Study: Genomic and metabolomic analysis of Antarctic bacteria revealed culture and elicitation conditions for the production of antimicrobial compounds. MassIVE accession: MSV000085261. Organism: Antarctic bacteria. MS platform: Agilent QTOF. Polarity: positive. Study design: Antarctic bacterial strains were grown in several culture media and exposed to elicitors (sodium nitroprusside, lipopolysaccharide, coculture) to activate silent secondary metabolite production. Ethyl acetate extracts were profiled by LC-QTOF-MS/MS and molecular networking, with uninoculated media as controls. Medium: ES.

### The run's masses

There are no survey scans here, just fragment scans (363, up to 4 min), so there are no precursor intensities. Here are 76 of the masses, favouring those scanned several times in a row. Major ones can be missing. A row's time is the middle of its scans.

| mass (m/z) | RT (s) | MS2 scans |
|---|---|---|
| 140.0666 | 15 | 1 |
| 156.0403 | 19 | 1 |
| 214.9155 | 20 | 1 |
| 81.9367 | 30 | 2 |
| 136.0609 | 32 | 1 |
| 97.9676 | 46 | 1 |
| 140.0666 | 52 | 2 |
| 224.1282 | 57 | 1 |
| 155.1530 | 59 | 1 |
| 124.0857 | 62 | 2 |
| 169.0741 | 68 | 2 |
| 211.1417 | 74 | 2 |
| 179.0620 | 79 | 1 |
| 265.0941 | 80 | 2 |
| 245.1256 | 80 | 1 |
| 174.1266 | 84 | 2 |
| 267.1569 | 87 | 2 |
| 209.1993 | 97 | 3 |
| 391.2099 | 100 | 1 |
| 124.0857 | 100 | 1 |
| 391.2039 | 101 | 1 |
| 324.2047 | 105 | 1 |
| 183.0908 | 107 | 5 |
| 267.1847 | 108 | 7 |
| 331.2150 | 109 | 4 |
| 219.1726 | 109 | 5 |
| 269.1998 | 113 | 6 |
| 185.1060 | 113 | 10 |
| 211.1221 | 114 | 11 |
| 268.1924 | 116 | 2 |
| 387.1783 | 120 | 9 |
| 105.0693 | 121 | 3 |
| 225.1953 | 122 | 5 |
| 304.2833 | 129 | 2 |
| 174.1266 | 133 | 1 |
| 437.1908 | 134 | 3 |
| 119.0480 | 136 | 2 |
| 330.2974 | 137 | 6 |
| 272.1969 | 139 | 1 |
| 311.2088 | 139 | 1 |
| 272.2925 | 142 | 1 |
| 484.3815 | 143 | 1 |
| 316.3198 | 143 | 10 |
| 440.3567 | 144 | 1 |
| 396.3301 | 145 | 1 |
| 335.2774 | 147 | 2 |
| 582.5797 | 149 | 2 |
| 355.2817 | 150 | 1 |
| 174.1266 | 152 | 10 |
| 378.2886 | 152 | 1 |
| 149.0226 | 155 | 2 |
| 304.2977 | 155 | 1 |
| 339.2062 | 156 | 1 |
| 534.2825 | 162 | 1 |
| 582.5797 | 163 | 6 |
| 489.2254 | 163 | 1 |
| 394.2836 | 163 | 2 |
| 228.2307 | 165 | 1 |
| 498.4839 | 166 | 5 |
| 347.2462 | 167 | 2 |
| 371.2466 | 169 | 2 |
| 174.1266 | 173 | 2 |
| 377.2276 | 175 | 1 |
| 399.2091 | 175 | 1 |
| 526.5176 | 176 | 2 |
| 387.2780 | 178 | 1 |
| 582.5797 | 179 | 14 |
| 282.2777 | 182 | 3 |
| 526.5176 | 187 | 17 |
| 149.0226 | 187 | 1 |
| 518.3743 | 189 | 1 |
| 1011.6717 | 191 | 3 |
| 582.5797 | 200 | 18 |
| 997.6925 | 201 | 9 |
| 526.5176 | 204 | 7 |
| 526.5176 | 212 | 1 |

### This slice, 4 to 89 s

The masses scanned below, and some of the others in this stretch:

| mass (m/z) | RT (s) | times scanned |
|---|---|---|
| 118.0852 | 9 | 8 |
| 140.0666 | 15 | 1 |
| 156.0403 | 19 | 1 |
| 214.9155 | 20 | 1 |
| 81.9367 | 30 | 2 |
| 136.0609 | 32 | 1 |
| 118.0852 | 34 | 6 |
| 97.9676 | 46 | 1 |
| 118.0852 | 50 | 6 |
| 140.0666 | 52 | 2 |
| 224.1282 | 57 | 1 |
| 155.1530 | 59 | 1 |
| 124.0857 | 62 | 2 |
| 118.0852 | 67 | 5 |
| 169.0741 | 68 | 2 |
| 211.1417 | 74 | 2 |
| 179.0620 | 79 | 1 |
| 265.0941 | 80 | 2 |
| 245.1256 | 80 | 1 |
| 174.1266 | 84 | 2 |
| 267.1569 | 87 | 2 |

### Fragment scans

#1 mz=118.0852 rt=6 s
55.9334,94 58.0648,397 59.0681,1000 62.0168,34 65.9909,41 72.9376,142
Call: The ion is C5H12NO2+. Much of the strong signal is not assigned to this ion.

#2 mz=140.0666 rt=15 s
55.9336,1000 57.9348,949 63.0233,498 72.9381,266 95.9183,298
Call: Ion formula probably C5H11NNaO2+. Another ion of the same compound would help confirm this. Much of the strong signal is not assigned to this ion.

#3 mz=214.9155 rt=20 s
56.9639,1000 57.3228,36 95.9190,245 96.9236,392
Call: Reads as inorganic or metal-containing ion.

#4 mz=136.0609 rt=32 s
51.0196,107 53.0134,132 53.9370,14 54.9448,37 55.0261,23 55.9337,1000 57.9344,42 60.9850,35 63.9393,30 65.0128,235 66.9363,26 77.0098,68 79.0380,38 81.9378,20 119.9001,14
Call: The ion is C5H6N5+. A better scan would help confirm this. Much of the strong signal is not assigned to this ion.

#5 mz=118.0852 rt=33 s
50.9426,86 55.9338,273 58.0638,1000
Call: The ion is C5H12NO2+.
Peak assignments: 58.0638 C3H8N+ loss of C2H4O2

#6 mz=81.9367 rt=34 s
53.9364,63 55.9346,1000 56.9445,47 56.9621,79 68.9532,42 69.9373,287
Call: Reads as inorganic or metal-containing ion.

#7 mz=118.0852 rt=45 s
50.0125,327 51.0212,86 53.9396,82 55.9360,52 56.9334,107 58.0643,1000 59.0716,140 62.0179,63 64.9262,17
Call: The ion is C5H12NO2+. A better scan would help confirm this.
Peak assignments: 51.0212 C4H3+; 58.0643 C3H8N+ loss of C2H4O2

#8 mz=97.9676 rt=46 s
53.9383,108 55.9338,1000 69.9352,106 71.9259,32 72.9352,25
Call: Reads as inorganic or metal-containing ion.

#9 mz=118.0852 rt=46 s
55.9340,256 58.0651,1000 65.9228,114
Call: Ion formula probably C5H12NO2+.
Peak assignments: 58.0651 C3H8N+ loss of C2H4O2

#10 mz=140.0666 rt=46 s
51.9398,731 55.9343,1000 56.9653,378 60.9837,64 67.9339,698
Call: Ion formula probably C5H11NNaO2+. Another ion of the same compound would help confirm this. Much of the strong signal is not assigned to this ion.

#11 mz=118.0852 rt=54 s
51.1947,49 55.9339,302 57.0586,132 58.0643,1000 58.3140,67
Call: The ion is C5H12NO2+. Likely class: Carboxylic acids and derivatives.
Peak assignments: 58.0643 C3H8N+ loss of C2H4O2

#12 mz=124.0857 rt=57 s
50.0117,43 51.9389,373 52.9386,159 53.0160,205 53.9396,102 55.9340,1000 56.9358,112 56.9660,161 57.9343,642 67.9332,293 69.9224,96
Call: Reads as inorganic or metal-containing ion.

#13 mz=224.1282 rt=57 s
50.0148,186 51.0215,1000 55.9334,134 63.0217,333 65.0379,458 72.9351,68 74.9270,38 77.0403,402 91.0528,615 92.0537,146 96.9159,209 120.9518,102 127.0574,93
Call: The ion is C12H18NO3+. A better scan would help confirm this.
Peak assignments: 51.0215 C4H3+; 63.0217 C5H3+; 65.0379 C5H5+; 91.0528 C7H7+

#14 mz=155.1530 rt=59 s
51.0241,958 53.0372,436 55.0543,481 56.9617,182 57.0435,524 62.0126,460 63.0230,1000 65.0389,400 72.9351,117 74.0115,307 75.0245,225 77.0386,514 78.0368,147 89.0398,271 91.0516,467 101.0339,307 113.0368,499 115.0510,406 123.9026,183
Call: The ion is C9H19N2+. A better scan would help confirm this.
Peak assignments: 51.0241 C4H3+; 53.0372 C4H5+; 55.0543 C4H7+; 57.0435 C2H5N2+ loss of C7H14; 63.0230 C5H3+; 65.0389 C5H5+; 77.0386 C6H5+

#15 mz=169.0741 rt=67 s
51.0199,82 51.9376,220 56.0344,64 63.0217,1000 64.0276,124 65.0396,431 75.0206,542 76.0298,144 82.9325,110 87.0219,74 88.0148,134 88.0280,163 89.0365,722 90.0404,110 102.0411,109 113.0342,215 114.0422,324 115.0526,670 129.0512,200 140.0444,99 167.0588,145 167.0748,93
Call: The ion is C11H9N2+. A better scan would help confirm this. Much of the strong signal is not assigned to this ion.

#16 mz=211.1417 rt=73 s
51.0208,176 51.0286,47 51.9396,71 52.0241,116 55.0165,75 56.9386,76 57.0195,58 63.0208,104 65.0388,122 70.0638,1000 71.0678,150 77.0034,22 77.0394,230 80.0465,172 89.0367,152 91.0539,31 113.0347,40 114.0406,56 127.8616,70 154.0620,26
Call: Ion C11H19N2O2+, likely [M+H]+ of C11H18N2O2; structure open. Likely class: Carboxylic acids and derivatives. A better scan would help confirm this.
Peak assignments: 55.0165 C3H3O+; 65.0388 C5H5+; 70.0638 C4H8N+; 77.0394 C6H5+; 89.0367 C7H5+; 113.0347 C4H5N2O2+ loss of C7H14
Candidates for C11H18N2O2 [M+H]+, with the chance of each: Cyclo(proline-leucine), CC(C)CC1NC(=O)C2CCCN2C1=O (47%); something else (53%)

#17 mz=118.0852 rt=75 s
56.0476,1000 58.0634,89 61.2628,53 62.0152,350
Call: The ion is C5H12NO2+.
Peak assignments: 56.0476 C3H6N+ loss of C2H6O2; 58.0634 C3H8N+ loss of C2H4O2

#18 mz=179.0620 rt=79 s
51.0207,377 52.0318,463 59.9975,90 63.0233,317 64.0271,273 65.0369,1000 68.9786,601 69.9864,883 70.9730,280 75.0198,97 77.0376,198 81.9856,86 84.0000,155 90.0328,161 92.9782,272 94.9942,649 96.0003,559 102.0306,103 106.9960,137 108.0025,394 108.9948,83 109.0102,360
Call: Tentatively N,N-dimethyl-1,3-benzothiazol-2-amine, CN(C)c1nc2ccccc2s1 (C9H10N2S, [M+H]+).
Peak assignments: 63.0233 C5H3+; 65.0369 C5H5+; 68.9786 C3HS+; 77.0376 C6H5+; 90.0328 C6H4N+ loss of C3H7NS; 94.9942 C5H3S+ loss of C4H8N2; 109.0102 C6H5S+ loss of C3H6N2
Candidates for C9H10N2S [M+H]+, with the chance of each: N,N-dimethyl-1,3-benzothiazol-2-amine, CN(C)c1nc2ccccc2s1 (60%); something else (40%)

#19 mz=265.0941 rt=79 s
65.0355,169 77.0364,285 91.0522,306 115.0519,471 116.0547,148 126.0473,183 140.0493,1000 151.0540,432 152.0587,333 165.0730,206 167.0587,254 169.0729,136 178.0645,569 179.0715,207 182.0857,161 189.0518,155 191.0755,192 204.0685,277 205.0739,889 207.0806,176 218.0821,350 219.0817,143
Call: Ion C16H13N2O2+, likely [M+H]+ of C16H12N2O2; structure open. A better scan would help confirm this.
Peak assignments: 140.0493 C10H6N+; 151.0540 C12H7+; 167.0587 C11H7N2+ loss of C5H6O2; 178.0645 C13H8N+ loss of C3H5NO2; 205.0739 C14H9N2+ loss of C2H4O2
Candidates for C16H12N2O2 [M+H]+, with the chance of each: Perlolyrine, OCc1ccc(-c2nccc3c2[nH]c2ccccc23)o1 (35%); OCc1ccc(-c2nccc3[nH]c4ccccc4c23)o1 (6%); something else (59%)

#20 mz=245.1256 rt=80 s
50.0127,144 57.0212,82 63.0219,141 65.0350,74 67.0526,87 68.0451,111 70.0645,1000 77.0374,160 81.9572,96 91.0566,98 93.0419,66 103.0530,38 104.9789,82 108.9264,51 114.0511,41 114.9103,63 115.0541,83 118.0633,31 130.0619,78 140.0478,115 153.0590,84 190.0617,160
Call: Ion C14H17N2O2+, likely [M+H]+ of C14H16N2O2; structure open. A better scan would help confirm this.
Peak assignments: 63.0219 C5H3+; 67.0526 C5H7+; 70.0645 C4H8N+; 77.0374 C6H5+; 115.0541 C9H7+; 140.0478 C10H6N+

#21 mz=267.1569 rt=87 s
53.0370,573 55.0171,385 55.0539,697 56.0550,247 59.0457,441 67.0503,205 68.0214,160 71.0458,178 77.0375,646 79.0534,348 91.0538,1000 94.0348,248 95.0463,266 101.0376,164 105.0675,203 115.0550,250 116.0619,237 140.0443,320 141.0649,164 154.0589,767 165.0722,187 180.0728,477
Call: Ion formula probably C15H23O4+.
Peak assignments: 53.0370 C4H5+; 55.0171 C3H3O+; 55.0539 C4H7+; 77.0375 C6H5+; 79.0534 C6H7+; 91.0538 C7H7+; 101.0376 C8H5+; 115.0550 C9H7+

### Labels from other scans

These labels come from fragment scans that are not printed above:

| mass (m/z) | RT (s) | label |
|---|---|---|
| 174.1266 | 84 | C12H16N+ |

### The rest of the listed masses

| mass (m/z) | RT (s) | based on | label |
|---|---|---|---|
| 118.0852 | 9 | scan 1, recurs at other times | probably C5H12NO2+ (the spectrum may be mixed) (perhaps background, or a peak's tail) |
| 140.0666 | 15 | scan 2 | tentatively C5H11NNaO2+ (the spectrum may be mixed) |
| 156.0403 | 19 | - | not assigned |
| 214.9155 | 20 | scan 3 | probably an inorganic or metal-containing ion |
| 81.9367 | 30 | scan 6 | probably an inorganic or metal-containing ion |
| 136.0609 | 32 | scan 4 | probably C5H6N5+ (the spectrum may be mixed) |
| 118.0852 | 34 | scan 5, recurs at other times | C5H12NO2+ (perhaps background, or a peak's tail) |
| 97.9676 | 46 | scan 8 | probably an inorganic or metal-containing ion |
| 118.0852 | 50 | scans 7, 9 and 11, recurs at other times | probably C5H12NO2+ (perhaps background, or a peak's tail) |
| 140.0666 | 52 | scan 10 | tentatively C5H11NNaO2+ (the spectrum may be mixed) |
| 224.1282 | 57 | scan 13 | probably C12H18NO3+ |
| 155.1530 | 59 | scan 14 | probably C9H19N2+ |
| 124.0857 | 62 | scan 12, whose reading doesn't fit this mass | not assigned |
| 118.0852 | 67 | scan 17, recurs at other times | C5H12NO2+ (perhaps background, or a peak's tail) |
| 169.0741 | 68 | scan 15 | probably C11H9N2+ (the spectrum may be mixed) |
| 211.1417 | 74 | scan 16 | probably C11H18N2O2 [M+H]+ |
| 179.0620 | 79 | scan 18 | tentatively N,N-dimethyl-1,3-benzothiazol-2-amine, C9H10N2S [M+H]+, usually a lab contaminant |
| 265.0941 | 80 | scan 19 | probably C16H12N2O2 [M+H]+ |
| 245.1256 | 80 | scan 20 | probably C14H16N2O2 [M+H]+ |
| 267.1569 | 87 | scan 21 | tentatively C15H23O4+ |